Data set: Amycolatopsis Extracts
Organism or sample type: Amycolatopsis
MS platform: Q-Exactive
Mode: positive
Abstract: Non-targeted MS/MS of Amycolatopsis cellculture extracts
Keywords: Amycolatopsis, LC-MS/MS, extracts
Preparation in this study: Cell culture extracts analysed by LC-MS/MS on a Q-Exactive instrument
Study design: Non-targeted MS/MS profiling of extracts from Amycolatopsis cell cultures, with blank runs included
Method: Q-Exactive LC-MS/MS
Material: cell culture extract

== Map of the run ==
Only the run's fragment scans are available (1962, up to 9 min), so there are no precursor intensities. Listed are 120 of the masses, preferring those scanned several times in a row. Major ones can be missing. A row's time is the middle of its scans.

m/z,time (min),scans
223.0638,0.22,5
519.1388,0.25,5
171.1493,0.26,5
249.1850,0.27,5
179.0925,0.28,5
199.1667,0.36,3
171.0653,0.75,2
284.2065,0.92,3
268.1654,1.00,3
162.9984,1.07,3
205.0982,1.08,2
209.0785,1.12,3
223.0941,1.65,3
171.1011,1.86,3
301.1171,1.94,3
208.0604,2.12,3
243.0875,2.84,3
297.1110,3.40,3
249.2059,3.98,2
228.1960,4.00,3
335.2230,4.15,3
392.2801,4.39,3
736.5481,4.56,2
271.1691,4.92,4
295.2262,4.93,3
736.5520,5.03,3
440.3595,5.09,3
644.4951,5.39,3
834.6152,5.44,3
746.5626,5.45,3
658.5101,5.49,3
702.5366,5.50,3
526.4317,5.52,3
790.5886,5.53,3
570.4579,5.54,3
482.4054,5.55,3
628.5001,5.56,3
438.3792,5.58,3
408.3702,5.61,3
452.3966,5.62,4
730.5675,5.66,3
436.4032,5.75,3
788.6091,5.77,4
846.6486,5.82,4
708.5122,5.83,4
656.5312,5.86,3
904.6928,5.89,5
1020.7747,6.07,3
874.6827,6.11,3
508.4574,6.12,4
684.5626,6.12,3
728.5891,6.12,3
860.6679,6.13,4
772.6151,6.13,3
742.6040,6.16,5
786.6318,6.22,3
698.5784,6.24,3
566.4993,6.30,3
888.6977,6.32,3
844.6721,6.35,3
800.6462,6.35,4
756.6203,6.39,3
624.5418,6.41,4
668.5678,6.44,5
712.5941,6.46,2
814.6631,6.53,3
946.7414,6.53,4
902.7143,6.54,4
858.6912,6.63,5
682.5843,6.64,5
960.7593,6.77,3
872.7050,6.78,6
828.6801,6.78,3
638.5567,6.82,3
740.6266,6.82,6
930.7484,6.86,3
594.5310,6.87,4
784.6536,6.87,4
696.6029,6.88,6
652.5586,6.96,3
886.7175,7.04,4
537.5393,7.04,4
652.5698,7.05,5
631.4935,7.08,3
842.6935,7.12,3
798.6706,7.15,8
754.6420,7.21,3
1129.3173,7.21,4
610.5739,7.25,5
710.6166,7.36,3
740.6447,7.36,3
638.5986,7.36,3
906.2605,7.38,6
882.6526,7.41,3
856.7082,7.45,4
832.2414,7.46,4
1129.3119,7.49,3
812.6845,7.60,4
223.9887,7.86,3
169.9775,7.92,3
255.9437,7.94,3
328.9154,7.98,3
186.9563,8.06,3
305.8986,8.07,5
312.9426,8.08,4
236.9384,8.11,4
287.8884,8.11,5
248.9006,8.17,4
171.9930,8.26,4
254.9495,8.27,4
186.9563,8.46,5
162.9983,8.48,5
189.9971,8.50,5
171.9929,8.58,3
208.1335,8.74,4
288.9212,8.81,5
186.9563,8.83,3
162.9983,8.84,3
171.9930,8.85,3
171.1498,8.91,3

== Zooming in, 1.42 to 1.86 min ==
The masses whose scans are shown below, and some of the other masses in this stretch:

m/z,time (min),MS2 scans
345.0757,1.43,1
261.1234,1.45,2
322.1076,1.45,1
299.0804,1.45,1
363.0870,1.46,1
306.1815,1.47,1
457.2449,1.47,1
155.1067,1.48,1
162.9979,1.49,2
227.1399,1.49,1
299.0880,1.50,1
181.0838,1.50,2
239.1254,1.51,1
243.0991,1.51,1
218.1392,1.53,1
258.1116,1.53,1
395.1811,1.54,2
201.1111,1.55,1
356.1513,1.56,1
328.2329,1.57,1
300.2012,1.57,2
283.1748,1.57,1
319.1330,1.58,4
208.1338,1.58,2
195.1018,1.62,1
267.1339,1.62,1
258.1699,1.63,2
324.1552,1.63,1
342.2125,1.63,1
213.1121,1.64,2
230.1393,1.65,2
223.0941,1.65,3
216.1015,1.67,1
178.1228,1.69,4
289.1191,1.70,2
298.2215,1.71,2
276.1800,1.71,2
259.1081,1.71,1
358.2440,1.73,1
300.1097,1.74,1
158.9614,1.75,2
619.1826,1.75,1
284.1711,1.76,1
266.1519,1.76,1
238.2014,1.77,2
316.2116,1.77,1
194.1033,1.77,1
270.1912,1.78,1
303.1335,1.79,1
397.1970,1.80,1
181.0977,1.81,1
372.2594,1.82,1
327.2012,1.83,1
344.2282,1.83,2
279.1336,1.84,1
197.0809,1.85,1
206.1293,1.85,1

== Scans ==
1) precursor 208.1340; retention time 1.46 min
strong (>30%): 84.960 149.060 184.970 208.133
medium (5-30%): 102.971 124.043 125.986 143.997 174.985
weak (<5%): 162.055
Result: Best ion formula, uncertain: C12H18NO2+. Some main peaks are unassigned, so the spectrum may be mixed.

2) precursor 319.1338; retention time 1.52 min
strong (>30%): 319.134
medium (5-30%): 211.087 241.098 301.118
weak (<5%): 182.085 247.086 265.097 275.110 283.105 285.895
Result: Likely metal adduct ion.

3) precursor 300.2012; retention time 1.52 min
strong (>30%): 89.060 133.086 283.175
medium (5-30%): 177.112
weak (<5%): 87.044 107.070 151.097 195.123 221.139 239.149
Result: Fragments: 283.175 C12H27O7+, 195.123 C8H19O5+, 133.086 C6H13O3+, 89.060 C4H9O2+. Hexaethylene glycol, OCCOCCOCCOCCOCCOCCO; C12H26O7, [M+NH4]+. No standard was run. Likely class: Organooxygen compounds.
Chance of each structure for C12H26O7 [M+NH4]+: Hexaethylene glycol, OCCOCCOCCOCCOCCOCCO: 95%; something else: 5%

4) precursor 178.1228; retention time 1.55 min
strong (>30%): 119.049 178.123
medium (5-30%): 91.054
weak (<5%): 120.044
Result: Assigned product ions: 119.049 C8H7O+, 91.054 C7H7+. Composition C11H16NO+; not identified further.

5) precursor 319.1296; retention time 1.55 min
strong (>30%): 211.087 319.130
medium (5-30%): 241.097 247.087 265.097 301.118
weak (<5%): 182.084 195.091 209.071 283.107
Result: Assigned ions: 301.118 C16H17N2O4+, 247.087 C16H11N2O+, 241.097 C14H13N2O2+, 211.087 C13H11N2O+. Likely formula C16H18N2O5 ([M+H]+, ion C16H19N2O5+).
Chance of each structure for C16H18N2O5 [M+H]+: 1-(1H-perimidin-2-yl)pentane-1,2,3,4,5-pentol, OCC(O)C(O)C(O)C(O)C1=Nc2cccc3cccc(c23)N1: 16%; 1-(9H-pyrido[3,4-b]indol-1-yl)pentane-1,2,3,4,5-pentol, OCC(O)C(O)C(O)C(O)c1nccc2c1[nH]c1ccccc12 (in silico): 13%; 1-(1H-benzo[f]benzimidazol-2-yl)pentane-1,2,3,4,5-pentol, OCC(O)C(O)C(O)C(O)c1nc2cc3ccccc3cc2[nH]1: 13%; OCc1cc2c([nH]c3ccccc32)c(C(O)C(O)C(O)CO)n1: 6%; something else: 52%

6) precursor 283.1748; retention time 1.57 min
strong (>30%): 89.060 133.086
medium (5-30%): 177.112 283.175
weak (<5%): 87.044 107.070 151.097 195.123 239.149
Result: Elutes with scan 3, and the two masses fit one molecule, C12H26O7, as [M+NH4]+ there and [M+H]+ here. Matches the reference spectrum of Hexaethylene glycol. Formula C12H26O7, ion [M+H]+, structure O(CCOCCOCCO)CCOCCOCCO.

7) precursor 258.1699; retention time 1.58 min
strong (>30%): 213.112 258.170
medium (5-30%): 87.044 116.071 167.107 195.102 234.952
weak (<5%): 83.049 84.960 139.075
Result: Fragment formulas: 213.112 C11H17O4+, 195.102 C11H15O3+. Composition C13H24NO4+; not identified further.

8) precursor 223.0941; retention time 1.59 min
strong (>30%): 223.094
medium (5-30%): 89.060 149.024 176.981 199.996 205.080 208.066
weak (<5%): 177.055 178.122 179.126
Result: Composition C10H16NaO4+; not identified further. This ion alone may not settle the call.

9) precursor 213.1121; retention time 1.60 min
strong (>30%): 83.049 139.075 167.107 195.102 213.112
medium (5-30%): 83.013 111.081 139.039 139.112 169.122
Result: Peaks explained: 195.102 C11H15O3+, 167.107 C10H15O2+, 139.112 C9H15O+, 139.075 C8H11O2+, 139.039 C7H7O3+, 83.049 C5H7O+. Composition C11H17O4+; not identified further.

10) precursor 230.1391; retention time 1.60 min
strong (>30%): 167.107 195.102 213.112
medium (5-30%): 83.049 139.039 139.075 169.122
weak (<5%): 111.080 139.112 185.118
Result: Peaks explained: 213.112 C11H17O4+, 195.102 C11H15O3+, 167.107 C10H15O2+, 139.075 C8H11O2+. Composition C11H20NO4+; not identified further.

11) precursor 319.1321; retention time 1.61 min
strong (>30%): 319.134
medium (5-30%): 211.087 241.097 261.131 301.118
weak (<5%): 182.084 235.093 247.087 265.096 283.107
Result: Likely metal adduct ion.

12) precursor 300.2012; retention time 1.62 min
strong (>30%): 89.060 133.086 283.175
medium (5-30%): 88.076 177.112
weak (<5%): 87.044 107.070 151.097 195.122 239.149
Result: Fragments: 283.175 C12H27O7+, 239.149 C10H23O6+, 133.086 C6H13O3+, 89.060 C4H9O2+. Hexaethylene glycol, OCCOCCOCCOCCOCCOCCO; C12H26O7, [M+NH4]+. No standard was run.
Chance of each structure for C12H26O7 [M+NH4]+: Hexaethylene glycol, OCCOCCOCCOCCOCCOCCO: 95%; something else: 5%

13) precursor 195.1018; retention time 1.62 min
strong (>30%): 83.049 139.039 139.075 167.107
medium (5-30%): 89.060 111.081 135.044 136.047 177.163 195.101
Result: Assigned ions: 167.107 C10H15O2+, 139.075 C8H11O2+, 139.039 C7H7O3+, 83.049 C5H7O+. Composition C11H15O3+; not identified further.

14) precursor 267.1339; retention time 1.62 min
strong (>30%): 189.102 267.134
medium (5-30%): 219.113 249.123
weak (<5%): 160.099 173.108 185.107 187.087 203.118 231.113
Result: Fragment formulas: 249.123 C13H17N2O3+, 231.113 C13H15N2O2+, 219.113 C12H15N2O2+, 203.118 C12H15N2O+, 189.102 C11H13N2O+, 185.107 C12H13N2+. Likely formula C13H18N2O4 ([M+H]+, ion C13H19N2O4+). Likely class: Benzimidazoles.
Chance of each structure for C13H18N2O4 [M+H]+: Cc1cc2nc(C(O)C(O)C(O)CO)[nH]c2cc1C (in silico): 20%; something else: 80%

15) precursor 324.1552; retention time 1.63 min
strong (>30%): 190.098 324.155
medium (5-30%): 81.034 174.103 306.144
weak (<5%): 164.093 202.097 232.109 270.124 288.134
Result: Fragment formulas: 306.144 C15H20N3O4+, 288.134 C15H18N3O3+, 232.109 C12H14N3O2+, 190.098 C10H12N3O+, 174.103 C10H12N3+, 81.034 C5H5O+. Likely formula C15H21N3O5 ([M+H]+, ion C15H22N3O5+).

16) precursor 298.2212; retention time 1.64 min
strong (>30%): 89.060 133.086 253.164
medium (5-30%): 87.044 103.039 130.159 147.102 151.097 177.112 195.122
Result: Peaks explained: 253.164 C11H25O6+, 89.060 C4H9O2+. Best ion formula, uncertain: C13H32NO6+.

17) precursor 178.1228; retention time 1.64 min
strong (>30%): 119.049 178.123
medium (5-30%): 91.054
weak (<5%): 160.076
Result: Assigned product ions: 119.049 C8H7O+, 91.054 C7H7+. Composition C11H16NO+; not identified further.
Chance of each structure for C11H16NO [M]+: trimethyl(phenacyl)azanium, C[N+](C)(C)CC(=O)c1ccccc1: 19%; [(E)-2-(4-hydroxyphenyl)ethenyl]-trimethylazanium, C[N+](C)(C)C=Cc1ccc(O)cc1: 6%; trimethyl-(4-methylbenzoyl)azanium, Cc1ccc(C(=O)[N+](C)(C)C)cc1: 6%; (2-formylphenyl)methyl-trimethylazanium, C[N+](C)(C)Cc1ccccc1C=O: 4%; something else: 65%

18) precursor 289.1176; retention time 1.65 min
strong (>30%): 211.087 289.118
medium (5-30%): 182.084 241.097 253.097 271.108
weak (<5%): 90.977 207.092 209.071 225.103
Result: Assigned product ions: 271.108 C15H15N2O3+, 241.097 C14H13N2O2+, 211.087 C13H11N2O+. Likely formula C15H16N2O4 ([M+H]+, ion C15H17N2O4+).
Chance of each structure for C15H16N2O4 [M+H]+: OCC(O)C(O)C(O)c1nccc2c1[nH]c1ccccc12 (in silico): 16%; something else: 84%

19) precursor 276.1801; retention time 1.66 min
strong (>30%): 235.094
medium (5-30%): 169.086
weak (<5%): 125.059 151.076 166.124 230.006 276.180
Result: Best ion formula, uncertain: C13H26NO5+. A better scan would help confirm this. Some main peaks are unassigned, so the spectrum may be mixed.

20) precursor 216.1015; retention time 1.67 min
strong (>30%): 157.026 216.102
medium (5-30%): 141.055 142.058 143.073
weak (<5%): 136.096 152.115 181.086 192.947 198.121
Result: Best ion formula, uncertain: C13H14NO2+. A better scan would help confirm this.

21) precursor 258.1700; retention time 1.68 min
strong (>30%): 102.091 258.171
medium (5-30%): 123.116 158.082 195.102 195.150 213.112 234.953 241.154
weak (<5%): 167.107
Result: Composition C13H24NO4+; not identified further. A better scan would help confirm this.

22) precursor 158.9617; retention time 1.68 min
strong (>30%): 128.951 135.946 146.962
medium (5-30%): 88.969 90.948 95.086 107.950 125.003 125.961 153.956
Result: Likely salt cluster ion.

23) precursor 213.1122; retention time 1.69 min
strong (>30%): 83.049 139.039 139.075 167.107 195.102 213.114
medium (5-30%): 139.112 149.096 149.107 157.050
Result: Peaks explained: 195.102 C11H15O3+, 167.107 C10H15O2+, 139.112 C9H15O+, 139.075 C8H11O2+, 139.039 C7H7O3+, 83.049 C5H7O+. Composition C11H17O4+; not identified further.

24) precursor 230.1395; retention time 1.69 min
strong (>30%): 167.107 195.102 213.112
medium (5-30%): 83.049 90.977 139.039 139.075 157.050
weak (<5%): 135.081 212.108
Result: Fragments: 213.112 C11H17O4+, 195.102 C11H15O3+. Likely formula C11H16O4 ([M+NH4]+, ion C11H20NO4+).

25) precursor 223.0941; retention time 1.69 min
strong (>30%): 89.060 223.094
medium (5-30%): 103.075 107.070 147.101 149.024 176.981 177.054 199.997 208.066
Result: Best ion formula, uncertain: C10H16NaO4+. This ion alone may not settle the call.

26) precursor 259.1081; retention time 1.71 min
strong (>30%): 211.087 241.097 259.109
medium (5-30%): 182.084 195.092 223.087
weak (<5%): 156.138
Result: Peaks explained: 241.097 C14H13N2O2+, 223.087 C14H11N2O+, 211.087 C13H11N2O+, 195.092 C13H11N2+. Likely formula C14H14N2O3 ([M+H]+, ion C14H15N2O3+).

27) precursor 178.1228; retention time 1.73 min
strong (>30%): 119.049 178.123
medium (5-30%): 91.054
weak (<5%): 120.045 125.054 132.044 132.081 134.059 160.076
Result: Fragment formulas: 119.049 C8H7O+, 91.054 C7H7+. Composition C11H16NO+; not identified further.
Chance of each structure for C11H16NO [M]+: trimethyl(phenacyl)azanium, C[N+](C)(C)CC(=O)c1ccccc1: 19%; [(E)-2-(4-hydroxyphenyl)ethenyl]-trimethylazanium, C[N+](C)(C)C=Cc1ccc(O)cc1: 6%; trimethyl-(4-methylbenzoyl)azanium, Cc1ccc(C(=O)[N+](C)(C)C)cc1: 6%; (2-formylphenyl)methyl-trimethylazanium, C[N+](C)(C)Cc1ccccc1C=O: 4%; something else: 65%

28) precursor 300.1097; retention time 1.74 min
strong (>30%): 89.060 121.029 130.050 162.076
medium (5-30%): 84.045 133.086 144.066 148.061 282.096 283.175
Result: Candidate ion formulas, none certain: C13H18NO7+, score 0.74. If right, neutral C13H17NO7, [M+H]+. Assuming C13H18NO7+: fragments: 162.076 C6H12NO4+, 144.066 C6H10NO3+, 130.050 C5H8NO3+, 121.029 C7H5O2+, 89.060 C4H9O2+, 84.045 C4H6NO+.

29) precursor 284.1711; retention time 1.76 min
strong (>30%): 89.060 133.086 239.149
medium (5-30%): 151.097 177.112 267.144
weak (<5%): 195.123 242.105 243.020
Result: Assigned ions: 267.144 C11H23O7+, 239.149 C10H23O6+, 177.112 C8H17O4+, 151.097 C6H15O4+, 133.086 C6H13O3+, 89.060 C4H9O2+. Likely formula C11H22O7 ([M+NH4]+, ion C11H26NO7+).
Chance of each structure for C11H22O7 [M+NH4]+: O=COCCOCCOCCOCCOCCO (in silico): 21%; something else: 79%

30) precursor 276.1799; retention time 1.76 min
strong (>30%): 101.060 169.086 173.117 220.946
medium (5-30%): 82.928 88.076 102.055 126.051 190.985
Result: Small ions: 102.055 C4H8NO2+, 88.076 C4H10NO+.

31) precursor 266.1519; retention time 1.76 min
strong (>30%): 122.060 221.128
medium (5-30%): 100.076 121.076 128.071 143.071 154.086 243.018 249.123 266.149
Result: Assigned product ions: 249.123 C13H17N2O3+, 221.128 C12H17N2O2+, 122.060 C7H8NO+. Likely formula C13H19N3O3 ([M+H]+, ion C13H20N3O3+).

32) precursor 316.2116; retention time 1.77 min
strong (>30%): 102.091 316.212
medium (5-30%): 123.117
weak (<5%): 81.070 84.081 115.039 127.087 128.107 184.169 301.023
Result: Fragments: 123.117 C9H15+, 102.091 C5H12NO+, 81.070 C6H9+. Likely formula C16H29NO5 ([M+H]+, ion C16H30NO5+).
Chance of each structure for C16H29NO5 [M+H]+: COC(=O)CCC(=O)OCCN1C(C)(C)CC(O)CC1(C)C: 11%; CC1(C)CC(OC(=O)CCCC(=O)O)CC(C)(C)N1CCO (in silico): 3%; COC(=O)CCC(=O)OC1CC(C)(C)N(CCO)C(C)(C)C1 (in silico): 3%; something else: 83%

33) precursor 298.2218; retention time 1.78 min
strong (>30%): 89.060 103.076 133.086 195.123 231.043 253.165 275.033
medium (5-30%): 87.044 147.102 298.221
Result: Fragment formulas: 253.165 C11H25O6+, 195.123 C8H19O5+, 103.076 C5H11O2+, 89.060 C4H9O2+. Likely formula C13H28O6 ([M+NH4]+, ion C13H32NO6+).

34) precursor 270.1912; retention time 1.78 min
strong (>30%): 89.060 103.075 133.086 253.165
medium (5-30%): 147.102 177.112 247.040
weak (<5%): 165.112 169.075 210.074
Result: Peaks explained: 253.165 C11H25O6+, 177.112 C8H17O4+, 147.102 C7H15O3+, 133.086 C6H13O3+, 103.075 C5H11O2+, 89.060 C4H9O2+. 2,5,8,11,14-Pentaoxahexadecan-16-ol, COCCOCCOCCOCCOCCO; C11H24O6, [M+NH4]+. No standard was run. Likely class: Organooxygen compounds.
Chance of each structure for C11H24O6 [M+NH4]+: 2,5,8,11,14-Pentaoxahexadecan-16-ol, COCCOCCOCCOCCOCCO: 95%; something else: 5%

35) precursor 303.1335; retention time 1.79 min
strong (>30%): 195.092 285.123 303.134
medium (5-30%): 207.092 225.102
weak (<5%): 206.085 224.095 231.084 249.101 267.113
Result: Assigned product ions: 285.123 C16H17N2O3+, 207.092 C14H11N2+, 195.092 C13H11N2+. [M+H]+ of C16H18N2O4; best candidate, uncertain: Aspergillspin B, OCC(O)C(O)CC(O)c1nccc2c1[nH]c1ccccc12.
Chance of each structure for C16H18N2O4 [M+H]+: Aspergillspin B, OCC(O)C(O)CC(O)c1nccc2c1[nH]c1ccccc12: 54%; something else: 46%

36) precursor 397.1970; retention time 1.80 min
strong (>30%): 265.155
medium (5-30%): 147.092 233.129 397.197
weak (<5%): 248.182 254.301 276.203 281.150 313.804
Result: Candidate ion formulas, none certain: C19H29N2O7+, score 0.31. Mass differences fit C5H8O4 to 265.155. Small ions: 147.092 C9H11N2+.

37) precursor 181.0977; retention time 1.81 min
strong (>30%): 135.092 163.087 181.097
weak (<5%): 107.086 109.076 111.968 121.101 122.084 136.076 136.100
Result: Composition C9H13N2O2+; not identified further.

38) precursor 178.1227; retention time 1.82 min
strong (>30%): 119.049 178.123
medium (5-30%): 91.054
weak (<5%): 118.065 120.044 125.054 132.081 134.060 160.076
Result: Assigned product ions: 119.049 C8H7O+, 91.054 C7H7+. Composition C11H16NO+; not identified further.
Chance of each structure for C11H16NO [M]+: trimethyl(phenacyl)azanium, C[N+](C)(C)CC(=O)c1ccccc1: 19%; [(E)-2-(4-hydroxyphenyl)ethenyl]-trimethylazanium, C[N+](C)(C)C=Cc1ccc(O)cc1: 6%; trimethyl-(4-methylbenzoyl)azanium, Cc1ccc(C(=O)[N+](C)(C)C)cc1: 6%; (2-formylphenyl)methyl-trimethylazanium, C[N+](C)(C)Cc1ccccc1C=O: 4%; something else: 65%

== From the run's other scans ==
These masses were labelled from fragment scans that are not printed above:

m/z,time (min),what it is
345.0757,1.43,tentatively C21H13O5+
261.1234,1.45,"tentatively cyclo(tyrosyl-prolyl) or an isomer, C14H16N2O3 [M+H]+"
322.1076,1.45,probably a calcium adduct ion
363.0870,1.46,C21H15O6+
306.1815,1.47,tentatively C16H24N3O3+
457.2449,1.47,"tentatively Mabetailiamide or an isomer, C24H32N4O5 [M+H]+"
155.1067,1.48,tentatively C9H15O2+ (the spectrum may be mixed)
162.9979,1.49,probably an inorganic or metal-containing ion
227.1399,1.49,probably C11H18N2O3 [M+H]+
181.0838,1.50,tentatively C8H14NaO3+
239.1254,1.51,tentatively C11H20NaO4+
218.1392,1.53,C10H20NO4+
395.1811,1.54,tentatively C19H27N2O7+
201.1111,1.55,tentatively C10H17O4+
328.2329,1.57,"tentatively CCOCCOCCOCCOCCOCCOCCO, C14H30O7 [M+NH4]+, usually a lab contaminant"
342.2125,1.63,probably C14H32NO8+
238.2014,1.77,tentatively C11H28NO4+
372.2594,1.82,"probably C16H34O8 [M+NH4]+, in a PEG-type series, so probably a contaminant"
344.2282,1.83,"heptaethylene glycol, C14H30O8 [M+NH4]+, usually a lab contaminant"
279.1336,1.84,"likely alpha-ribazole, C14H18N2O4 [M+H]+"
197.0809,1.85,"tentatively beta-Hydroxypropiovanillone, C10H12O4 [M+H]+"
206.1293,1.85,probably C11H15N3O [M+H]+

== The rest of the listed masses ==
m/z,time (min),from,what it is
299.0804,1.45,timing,probably [M+K]+ of the molecule that gives 261.1234 (tentatively cyclo(tyrosyl-prolyl) or an isomer)
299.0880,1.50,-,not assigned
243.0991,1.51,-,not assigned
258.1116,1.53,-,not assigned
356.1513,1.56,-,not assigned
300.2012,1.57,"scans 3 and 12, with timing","probably [M+NH4]+ of the molecule that gives 283.1748 (putatively Hexaethylene glycol), usually a lab contaminant"
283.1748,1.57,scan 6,"putatively Hexaethylene glycol, C12H26O7 [M+H]+, usually a lab contaminant"
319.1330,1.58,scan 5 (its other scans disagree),probably C16H18N2O5 [M+H]+
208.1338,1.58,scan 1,tentatively C12H18NO2+ (the spectrum may be mixed)
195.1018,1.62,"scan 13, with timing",probably [M+H-H2O]+ of the molecule that gives 230.1393 (C11H16O4)
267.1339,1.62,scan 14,probably C13H18N2O4 [M+H]+
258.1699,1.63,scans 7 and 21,C13H24NO4+
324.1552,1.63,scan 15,probably C15H21N3O5 [M+H]+
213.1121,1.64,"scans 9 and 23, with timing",probably [M+H]+ of the molecule that gives 230.1393 (C11H16O4)
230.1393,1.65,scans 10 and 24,probably C11H16O4 [M+NH4]+
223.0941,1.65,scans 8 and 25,probably C10H16NaO4+
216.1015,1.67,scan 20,tentatively C13H14NO2+
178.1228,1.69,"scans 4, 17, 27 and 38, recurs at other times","C11H16NO+ (perhaps background, or a peak's tail)"
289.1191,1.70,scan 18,probably C15H16N2O4 [M+H]+
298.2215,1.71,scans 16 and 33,probably C13H28O6 [M+NH4]+
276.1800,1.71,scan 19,tentatively C13H26NO5+ (the spectrum may be mixed)
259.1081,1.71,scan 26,probably C14H14N2O3 [M+H]+
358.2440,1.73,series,"likely an ethoxylated polymer, in a series 44.026 Da apart in neutral mass"
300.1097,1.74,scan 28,not assigned
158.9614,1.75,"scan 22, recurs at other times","probably a salt cluster ion (perhaps background, or a peak's tail)"
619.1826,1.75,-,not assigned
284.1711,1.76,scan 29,"probably C11H22O7 [M+NH4]+, in a PEG-type series, so probably a contaminant"
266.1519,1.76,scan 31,probably C13H19N3O3 [M+H]+
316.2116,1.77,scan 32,probably C16H29NO5 [M+H]+
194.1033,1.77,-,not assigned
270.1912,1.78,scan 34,"2,5,8,11,14-Pentaoxahexadecan-16-ol, C11H24O6 [M+NH4]+, usually a lab contaminant"
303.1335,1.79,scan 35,"tentatively Aspergillspin B, C16H18N2O4 [M+H]+"
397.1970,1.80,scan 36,not assigned
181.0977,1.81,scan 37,C9H13N2O2+
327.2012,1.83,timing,"probably [M+H]+ of the molecule that gives 344.2282 (heptaethylene glycol), usually a lab contaminant"

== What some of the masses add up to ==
- At 1.45 min, 2 masses probably come from one molecule, tentatively cyclo(tyrosyl-prolyl) or an isomer (C14H16N2O3): 261.1234 [M+H]+ and 299.0804 [M+K]+.
- At 1.57 min, 2 masses probably come from one molecule, putatively Hexaethylene glycol (C12H26O7), usually a lab contaminant: 283.1748 [M+H]+ and 300.2012 [M+NH4]+.
- At 1.65 min, 3 masses probably come from one molecule, C11H16O4: 230.1393 [M+NH4]+, 213.1121 [M+H]+ and 195.1018 [M+H-H2O]+.
- At 1.83 min, 2 masses probably come from one molecule, heptaethylene glycol (C14H30O8), usually a lab contaminant: 344.2282 [M+NH4]+ and 327.2012 [M+H]+.